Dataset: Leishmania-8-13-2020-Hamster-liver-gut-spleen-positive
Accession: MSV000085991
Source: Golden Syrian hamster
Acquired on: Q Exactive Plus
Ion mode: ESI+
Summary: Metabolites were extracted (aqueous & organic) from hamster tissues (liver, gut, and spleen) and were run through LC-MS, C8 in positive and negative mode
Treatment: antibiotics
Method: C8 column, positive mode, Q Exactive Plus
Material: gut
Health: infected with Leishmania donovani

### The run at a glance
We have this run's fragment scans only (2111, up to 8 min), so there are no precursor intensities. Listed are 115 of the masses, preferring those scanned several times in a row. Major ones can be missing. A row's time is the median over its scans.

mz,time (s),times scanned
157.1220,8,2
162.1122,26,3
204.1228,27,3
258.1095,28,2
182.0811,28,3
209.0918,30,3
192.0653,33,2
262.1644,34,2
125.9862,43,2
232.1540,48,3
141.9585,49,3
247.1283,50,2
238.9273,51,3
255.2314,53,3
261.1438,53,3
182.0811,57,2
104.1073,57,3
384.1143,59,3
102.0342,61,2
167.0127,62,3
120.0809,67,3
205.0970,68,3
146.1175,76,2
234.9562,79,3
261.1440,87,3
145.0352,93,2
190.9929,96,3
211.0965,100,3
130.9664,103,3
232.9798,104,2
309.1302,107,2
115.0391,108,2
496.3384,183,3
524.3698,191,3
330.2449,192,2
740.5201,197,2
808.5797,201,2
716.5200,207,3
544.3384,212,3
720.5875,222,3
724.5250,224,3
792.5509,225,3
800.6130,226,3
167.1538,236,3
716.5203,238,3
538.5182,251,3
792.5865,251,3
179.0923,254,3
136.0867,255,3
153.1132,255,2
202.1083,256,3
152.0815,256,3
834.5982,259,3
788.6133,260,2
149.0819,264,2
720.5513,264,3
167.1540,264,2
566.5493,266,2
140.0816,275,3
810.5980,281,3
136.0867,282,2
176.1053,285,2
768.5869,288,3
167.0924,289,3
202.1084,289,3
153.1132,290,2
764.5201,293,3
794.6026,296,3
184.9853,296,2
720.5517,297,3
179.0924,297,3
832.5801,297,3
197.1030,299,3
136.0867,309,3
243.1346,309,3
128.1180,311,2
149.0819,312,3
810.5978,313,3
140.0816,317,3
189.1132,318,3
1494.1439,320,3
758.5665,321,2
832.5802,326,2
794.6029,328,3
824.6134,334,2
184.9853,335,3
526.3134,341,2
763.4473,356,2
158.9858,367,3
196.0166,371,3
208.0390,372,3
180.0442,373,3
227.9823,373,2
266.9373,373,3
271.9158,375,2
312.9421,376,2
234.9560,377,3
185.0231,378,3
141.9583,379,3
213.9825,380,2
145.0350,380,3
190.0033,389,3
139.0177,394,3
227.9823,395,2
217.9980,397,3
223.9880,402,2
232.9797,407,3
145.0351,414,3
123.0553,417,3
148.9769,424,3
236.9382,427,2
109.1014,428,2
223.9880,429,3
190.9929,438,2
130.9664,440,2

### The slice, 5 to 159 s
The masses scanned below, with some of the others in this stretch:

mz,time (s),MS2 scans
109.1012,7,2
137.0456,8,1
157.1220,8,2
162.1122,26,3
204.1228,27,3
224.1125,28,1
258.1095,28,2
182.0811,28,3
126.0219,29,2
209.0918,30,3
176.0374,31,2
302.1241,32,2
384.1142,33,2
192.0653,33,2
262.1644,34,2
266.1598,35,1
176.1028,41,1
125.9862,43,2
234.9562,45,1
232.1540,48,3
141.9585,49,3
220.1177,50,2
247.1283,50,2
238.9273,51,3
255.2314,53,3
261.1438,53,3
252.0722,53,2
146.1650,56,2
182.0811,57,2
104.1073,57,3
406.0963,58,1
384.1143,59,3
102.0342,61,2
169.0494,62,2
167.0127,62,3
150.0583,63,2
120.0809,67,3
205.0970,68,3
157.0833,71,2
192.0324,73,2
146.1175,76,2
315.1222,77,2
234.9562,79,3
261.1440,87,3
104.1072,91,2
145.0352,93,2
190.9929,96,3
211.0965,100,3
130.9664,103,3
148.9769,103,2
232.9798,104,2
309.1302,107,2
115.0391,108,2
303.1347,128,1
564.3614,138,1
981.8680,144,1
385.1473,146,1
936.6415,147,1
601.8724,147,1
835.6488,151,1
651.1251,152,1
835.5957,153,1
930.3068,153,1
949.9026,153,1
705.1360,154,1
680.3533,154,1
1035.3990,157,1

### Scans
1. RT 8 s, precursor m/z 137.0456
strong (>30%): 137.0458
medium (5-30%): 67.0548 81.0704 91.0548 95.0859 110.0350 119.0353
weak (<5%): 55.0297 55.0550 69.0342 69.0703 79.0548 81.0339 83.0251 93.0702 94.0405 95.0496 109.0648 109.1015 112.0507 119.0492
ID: Likely formula C5H4N4O ([M+H]+, ion C5H5N4O+).

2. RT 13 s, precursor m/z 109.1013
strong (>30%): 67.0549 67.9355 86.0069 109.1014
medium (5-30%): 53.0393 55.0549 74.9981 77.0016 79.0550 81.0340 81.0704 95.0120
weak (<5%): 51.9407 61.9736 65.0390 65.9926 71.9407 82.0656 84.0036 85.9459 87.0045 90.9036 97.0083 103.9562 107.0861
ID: Ion formula C8H13+; adduct and structure open. This scan alone may not settle the call. Much of the strong signal is not assigned to this ion.

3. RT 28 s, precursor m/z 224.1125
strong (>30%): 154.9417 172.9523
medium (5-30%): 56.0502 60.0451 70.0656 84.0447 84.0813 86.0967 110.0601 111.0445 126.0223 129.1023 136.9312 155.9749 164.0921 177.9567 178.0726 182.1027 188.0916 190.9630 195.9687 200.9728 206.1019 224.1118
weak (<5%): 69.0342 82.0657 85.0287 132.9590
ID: Best ion formula, uncertain: C8H18NO6+. Much of the strong signal is not assigned to this ion.

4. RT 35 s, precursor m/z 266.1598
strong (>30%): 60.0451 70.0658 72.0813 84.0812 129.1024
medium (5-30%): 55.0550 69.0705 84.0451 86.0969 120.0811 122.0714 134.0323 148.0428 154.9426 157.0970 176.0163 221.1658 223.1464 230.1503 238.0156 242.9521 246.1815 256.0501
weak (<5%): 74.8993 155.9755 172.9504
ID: Formula candidates: C12H20N5O2+ 0.13. Precursor loses C6H12O6 to 86.0969. Low-mass fragments fit 86.0969 C5H12N+, 84.0812 C5H10N+, 72.0813 C4H10N+, 70.0658 C4H8N+, 60.0451 C2H6NO+. Possible markers: 84.0812 (lysine or pipecolate immonium), 70.0658 (proline immonium).

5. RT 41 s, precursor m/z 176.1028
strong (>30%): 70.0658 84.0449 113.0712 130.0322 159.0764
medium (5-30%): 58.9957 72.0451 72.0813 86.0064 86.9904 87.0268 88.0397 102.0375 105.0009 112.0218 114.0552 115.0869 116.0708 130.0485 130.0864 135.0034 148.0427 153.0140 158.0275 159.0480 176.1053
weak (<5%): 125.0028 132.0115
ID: [M+H]+ of C6H13N3O3; best candidate, uncertain: Citrulline, NC(=O)NCCCC(N)C(=O)O. Class: Carboxylic acids and derivatives.
Ranked candidates for C6H13N3O3 [M+H]+: Citrulline, NC(=O)NCCCC(N)C(=O)O 64%; not listed 36%

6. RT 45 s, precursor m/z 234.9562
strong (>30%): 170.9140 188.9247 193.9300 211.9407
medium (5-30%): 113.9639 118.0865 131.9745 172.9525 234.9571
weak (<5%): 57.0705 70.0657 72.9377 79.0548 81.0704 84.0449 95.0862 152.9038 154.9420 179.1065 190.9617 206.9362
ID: Likely inorganic or metal-containing ion.

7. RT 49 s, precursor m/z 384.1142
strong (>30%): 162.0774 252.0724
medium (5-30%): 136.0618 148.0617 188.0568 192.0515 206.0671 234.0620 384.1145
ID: [M+H]+, C14H17N5O8, O=C(O)CC(Nc1ncnc2c1ncn2C1OC(CO)C(O)C1O)C(=O)O, S-N6-succinyladenosine [level 2]. (Nucleosides, nucleotides, and analogues > Purine nucleosides)

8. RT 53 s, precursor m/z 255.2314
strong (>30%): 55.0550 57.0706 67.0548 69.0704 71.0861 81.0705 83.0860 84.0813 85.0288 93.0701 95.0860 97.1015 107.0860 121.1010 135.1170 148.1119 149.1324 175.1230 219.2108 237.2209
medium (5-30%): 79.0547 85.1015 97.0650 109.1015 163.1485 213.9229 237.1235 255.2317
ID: Precursor loses 2 H2O to 219.2108. Low-mass fragments fit 83.0860 C6H11+, 81.0705 C6H9+, 69.0704 C5H9+, 57.0706 C4H9+, 55.0550 C4H7+.

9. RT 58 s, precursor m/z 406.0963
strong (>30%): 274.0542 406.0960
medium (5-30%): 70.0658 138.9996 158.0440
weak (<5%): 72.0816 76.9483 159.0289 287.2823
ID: Comes out with scan 7, and together they fit one molecule, C14H17N5O8, as [M+H]+ there and [M+Na]+ here. Likely S-N6-succinyladenosine, O=C(O)CC(Nc1ncnc2c1ncn2C1OC(CO)C(O)C1O)C(=O)O (C14H17N5O8, [M+Na]+). Class: Purine nucleosides.
Ranked candidates for C14H17N5O8 [M+Na]+: S-N6-succinyladenosine, O=C(O)CC(Nc1ncnc2c1ncn2C1OC(CO)C(O)C1O)C(=O)O 86%; not listed 14%

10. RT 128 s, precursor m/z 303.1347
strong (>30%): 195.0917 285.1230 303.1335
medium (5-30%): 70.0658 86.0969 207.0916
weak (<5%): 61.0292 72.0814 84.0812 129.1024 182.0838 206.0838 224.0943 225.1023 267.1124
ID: [M+H]+ of C16H18N2O4; best candidate, uncertain: Aspergillspin B, OCC(O)C(O)CC(O)c1nccc2c1[nH]c1ccccc12. Class: Harmala alkaloids.
Ranked candidates for C16H18N2O4 [M+H]+: Aspergillspin B, OCC(O)C(O)CC(O)c1nccc2c1[nH]c1ccccc12 69%; not listed 31%

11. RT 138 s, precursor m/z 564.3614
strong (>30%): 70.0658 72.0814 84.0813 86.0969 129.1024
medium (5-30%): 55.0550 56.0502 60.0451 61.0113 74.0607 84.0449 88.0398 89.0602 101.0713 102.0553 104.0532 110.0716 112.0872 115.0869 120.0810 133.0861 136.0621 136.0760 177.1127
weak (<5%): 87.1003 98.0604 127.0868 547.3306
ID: Formula candidates: C30H50N3O7+ 0.11. Low-mass fragments fit 86.0969 C5H12N+, 84.0813 C5H10N+, 84.0449 C4H6NO+, 72.0814 C4H10N+, 70.0658 C4H8N+. Possible markers: 86.0969 (leucine or isoleucine immonium), 84.0813 (lysine or pipecolate immonium), 84.0449 (glutamate or glutamine fragment).

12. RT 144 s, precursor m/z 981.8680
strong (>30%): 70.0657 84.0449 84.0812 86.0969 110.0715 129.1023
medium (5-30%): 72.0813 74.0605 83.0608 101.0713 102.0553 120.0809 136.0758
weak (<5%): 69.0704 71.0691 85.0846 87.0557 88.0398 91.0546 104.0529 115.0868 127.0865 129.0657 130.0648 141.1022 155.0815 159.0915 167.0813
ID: Low-mass fragments fit 110.0715 C5H8N3+, 86.0969 C5H12N+, 84.0812 C5H10N+, 84.0449 C4H6NO+, 70.0657 C4H8N+. Possible markers: 110.0715 (histidine immonium), 86.0969 (leucine or isoleucine immonium), 84.0812 (lysine or pipecolate immonium).

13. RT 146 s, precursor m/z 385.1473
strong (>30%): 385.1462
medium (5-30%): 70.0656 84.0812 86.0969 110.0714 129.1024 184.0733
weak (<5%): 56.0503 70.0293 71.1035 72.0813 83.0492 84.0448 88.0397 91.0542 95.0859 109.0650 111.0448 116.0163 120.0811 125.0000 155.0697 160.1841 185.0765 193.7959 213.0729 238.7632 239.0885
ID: Low-mass fragments fit 110.0714 C5H8N3+, 88.0397 C3H6NO2+, 86.0969 C5H12N+, 84.0812 C5H10N+, 70.0656 C4H8N+. Possible markers: 110.0714 (histidine immonium), 84.0812 (lysine or pipecolate immonium), 70.0656 (proline immonium).

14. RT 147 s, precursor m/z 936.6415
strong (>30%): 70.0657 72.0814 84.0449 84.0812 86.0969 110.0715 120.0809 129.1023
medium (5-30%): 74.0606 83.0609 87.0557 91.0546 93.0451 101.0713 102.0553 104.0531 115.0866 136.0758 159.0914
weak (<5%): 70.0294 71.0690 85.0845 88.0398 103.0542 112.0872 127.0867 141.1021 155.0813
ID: Low-mass fragments fit 110.0715 C5H8N3+, 86.0969 C5H12N+, 84.0812 C5H10N+, 84.0449 C4H6NO+, 70.0657 C4H8N+. Possible markers: 110.0715 (histidine immonium), 86.0969 (leucine or isoleucine immonium), 84.0812 (lysine or pipecolate immonium).

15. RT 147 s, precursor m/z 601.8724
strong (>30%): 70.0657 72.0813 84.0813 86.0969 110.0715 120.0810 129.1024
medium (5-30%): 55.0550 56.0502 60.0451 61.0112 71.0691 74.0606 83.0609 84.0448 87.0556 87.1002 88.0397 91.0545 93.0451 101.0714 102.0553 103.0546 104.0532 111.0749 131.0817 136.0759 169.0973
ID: Low-mass fragments fit 110.0715 C5H8N3+, 86.0969 C5H12N+, 84.0813 C5H10N+, 72.0813 C4H10N+, 70.0657 C4H8N+. Possible markers: 110.0715 (histidine immonium), 84.0813 (lysine or pipecolate immonium), 70.0657 (proline immonium).

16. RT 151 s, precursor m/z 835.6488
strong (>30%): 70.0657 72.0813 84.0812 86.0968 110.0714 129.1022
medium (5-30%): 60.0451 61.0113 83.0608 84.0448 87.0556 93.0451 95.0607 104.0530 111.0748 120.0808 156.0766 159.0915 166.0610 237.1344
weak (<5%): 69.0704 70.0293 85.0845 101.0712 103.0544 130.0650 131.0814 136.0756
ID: Low-mass fragments fit 110.0714 C5H8N3+, 86.0968 C5H12N+, 84.0812 C5H10N+, 72.0813 C4H10N+, 70.0657 C4H8N+. Possible markers: 110.0714 (histidine immonium), 86.0968 (leucine or isoleucine immonium), 84.0812 (lysine or pipecolate immonium).

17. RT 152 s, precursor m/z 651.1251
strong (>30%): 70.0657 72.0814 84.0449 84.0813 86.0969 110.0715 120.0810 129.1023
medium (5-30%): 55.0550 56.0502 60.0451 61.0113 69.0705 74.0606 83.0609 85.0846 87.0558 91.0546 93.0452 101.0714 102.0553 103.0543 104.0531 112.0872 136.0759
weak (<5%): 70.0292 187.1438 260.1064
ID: Low-mass fragments fit 110.0715 C5H8N3+, 86.0969 C5H12N+, 84.0813 C5H10N+, 72.0814 C4H10N+, 70.0657 C4H8N+. Possible markers: 110.0715 (histidine immonium), 86.0969 (leucine or isoleucine immonium), 84.0813 (lysine or pipecolate immonium).

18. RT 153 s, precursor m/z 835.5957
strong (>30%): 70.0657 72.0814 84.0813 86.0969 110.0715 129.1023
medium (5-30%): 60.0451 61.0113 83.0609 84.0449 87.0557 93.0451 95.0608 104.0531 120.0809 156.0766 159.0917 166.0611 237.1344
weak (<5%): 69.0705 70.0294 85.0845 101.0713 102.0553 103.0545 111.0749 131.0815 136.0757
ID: Low-mass fragments fit 110.0715 C5H8N3+, 86.0969 C5H12N+, 84.0813 C5H10N+, 72.0814 C4H10N+, 70.0657 C4H8N+. Possible markers: 110.0715 (histidine immonium), 86.0969 (leucine or isoleucine immonium), 84.0813 (lysine or pipecolate immonium).

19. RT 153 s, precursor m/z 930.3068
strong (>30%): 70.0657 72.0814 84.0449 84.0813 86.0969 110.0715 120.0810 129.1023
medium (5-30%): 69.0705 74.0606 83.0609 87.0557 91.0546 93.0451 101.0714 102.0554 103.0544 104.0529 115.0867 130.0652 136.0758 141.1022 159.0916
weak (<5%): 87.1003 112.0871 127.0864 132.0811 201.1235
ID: Low-mass fragments fit 120.0810 C8H10N+, 110.0715 C5H8N3+, 86.0969 C5H12N+, 84.0813 C5H10N+, 70.0657 C4H8N+. Possible markers: 120.0810 (phenylalanine immonium), 110.0715 (histidine immonium), 86.0969 (leucine or isoleucine immonium).

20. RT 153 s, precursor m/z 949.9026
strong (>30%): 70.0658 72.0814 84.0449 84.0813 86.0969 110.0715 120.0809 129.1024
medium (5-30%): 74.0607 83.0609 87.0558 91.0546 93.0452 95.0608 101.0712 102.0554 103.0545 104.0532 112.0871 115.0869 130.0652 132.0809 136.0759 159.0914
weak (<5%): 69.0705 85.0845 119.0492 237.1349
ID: Low-mass fragments fit 120.0809 C8H10N+, 110.0715 C5H8N3+, 86.0969 C5H12N+, 84.0813 C5H10N+, 70.0658 C4H8N+. Possible markers: 120.0809 (phenylalanine immonium), 110.0715 (histidine immonium), 86.0969 (leucine or isoleucine immonium).

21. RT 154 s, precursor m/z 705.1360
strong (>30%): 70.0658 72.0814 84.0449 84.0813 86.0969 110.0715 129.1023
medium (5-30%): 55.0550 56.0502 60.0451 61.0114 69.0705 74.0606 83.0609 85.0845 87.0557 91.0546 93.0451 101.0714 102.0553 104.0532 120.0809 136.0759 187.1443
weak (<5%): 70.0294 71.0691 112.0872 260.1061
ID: Low-mass fragments fit 110.0715 C5H8N3+, 86.0969 C5H12N+, 84.0813 C5H10N+, 72.0814 C4H10N+, 70.0658 C4H8N+. Possible markers: 110.0715 (histidine immonium), 84.0813 (lysine or pipecolate immonium), 70.0658 (proline immonium).

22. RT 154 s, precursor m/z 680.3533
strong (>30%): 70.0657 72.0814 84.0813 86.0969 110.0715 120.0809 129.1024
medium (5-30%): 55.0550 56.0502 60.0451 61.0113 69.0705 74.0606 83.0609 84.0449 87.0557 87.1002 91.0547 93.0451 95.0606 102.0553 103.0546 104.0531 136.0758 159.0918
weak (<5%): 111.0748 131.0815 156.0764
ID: Low-mass fragments fit 110.0715 C5H8N3+, 86.0969 C5H12N+, 84.0813 C5H10N+, 72.0814 C4H10N+, 70.0657 C4H8N+. Possible markers: 110.0715 (histidine immonium), 86.0969 (leucine or isoleucine immonium), 84.0813 (lysine or pipecolate immonium).

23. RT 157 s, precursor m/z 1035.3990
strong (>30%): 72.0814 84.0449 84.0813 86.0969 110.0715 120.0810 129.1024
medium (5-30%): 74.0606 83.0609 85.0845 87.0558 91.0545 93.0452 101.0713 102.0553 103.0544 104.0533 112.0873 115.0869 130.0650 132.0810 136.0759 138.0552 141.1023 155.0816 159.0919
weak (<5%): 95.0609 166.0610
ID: Low-mass fragments fit 120.0810 C8H10N+, 110.0715 C5H8N3+, 86.0969 C5H12N+, 84.0813 C5H10N+, 72.0814 C4H10N+. Possible markers: 120.0810 (phenylalanine immonium), 110.0715 (histidine immonium), 86.0969 (leucine or isoleucine immonium).

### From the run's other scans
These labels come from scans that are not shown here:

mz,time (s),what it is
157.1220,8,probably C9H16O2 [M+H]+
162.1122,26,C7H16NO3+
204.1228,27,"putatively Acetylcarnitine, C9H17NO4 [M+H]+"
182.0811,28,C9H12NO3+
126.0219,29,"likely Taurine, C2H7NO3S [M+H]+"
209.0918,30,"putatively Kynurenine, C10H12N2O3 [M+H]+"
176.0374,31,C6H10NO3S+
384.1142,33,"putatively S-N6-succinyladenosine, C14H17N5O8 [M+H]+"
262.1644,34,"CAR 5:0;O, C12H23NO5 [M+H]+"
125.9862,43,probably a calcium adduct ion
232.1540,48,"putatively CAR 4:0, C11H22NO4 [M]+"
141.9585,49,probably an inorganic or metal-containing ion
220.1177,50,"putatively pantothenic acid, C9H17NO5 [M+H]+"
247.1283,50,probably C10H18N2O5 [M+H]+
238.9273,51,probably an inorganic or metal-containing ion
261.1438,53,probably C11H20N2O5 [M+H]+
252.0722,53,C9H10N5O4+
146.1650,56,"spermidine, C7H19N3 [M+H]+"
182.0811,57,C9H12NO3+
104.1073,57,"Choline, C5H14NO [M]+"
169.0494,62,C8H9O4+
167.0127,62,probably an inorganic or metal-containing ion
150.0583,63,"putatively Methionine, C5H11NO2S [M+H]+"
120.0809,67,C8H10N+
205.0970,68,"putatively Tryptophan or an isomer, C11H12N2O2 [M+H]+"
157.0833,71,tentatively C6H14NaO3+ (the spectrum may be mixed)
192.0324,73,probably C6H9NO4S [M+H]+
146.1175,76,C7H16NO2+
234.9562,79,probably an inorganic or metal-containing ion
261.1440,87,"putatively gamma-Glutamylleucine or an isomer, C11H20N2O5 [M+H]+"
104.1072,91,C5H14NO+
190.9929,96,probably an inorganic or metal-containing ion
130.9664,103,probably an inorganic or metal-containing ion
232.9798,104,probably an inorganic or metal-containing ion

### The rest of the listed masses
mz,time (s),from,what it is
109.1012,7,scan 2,probably C8H13+ (the spectrum may be mixed)
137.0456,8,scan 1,probably C5H4N4O [M+H]+
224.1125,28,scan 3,tentatively C8H18NO6+ (the spectrum may be mixed)
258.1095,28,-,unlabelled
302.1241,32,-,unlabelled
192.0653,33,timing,probably [M+H-NH3]+ of the molecule that gives 209.0918 (putatively Kynurenine)
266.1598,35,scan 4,unlabelled
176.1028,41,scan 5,"tentatively Citrulline, C6H13N3O3 [M+H]+"
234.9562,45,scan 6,probably an inorganic or metal-containing ion
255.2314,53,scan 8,unlabelled
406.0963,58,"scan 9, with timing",probably [M+Na]+ of the molecule that gives 384.1143 (putatively S-N6-succinyladenosine)
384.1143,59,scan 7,"putatively S-N6-succinyladenosine, C14H17N5O8 [M+H]+"
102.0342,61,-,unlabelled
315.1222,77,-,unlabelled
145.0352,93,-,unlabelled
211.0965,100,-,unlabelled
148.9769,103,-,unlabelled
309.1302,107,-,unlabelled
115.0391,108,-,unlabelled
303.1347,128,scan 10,"tentatively Aspergillspin B, C16H18N2O4 [M+H]+"
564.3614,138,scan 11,unlabelled
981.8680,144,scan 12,unlabelled
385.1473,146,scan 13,unlabelled
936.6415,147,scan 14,unlabelled
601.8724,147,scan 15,unlabelled
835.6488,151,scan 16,unlabelled
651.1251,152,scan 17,unlabelled
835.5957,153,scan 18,unlabelled
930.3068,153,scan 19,unlabelled
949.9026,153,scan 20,unlabelled
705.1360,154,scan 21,unlabelled
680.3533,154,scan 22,unlabelled
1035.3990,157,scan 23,unlabelled

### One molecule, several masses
- At 30 s, 2 masses probably come from one molecule, putatively Kynurenine (C10H12N2O3): 209.0918 [M+H]+ and 192.0653 [M+H-NH3]+.
- At 59 s, 2 masses probably come from one molecule, putatively S-N6-succinyladenosine (C14H17N5O8): 384.1143 [M+H]+ and 406.0963 [M+Na]+.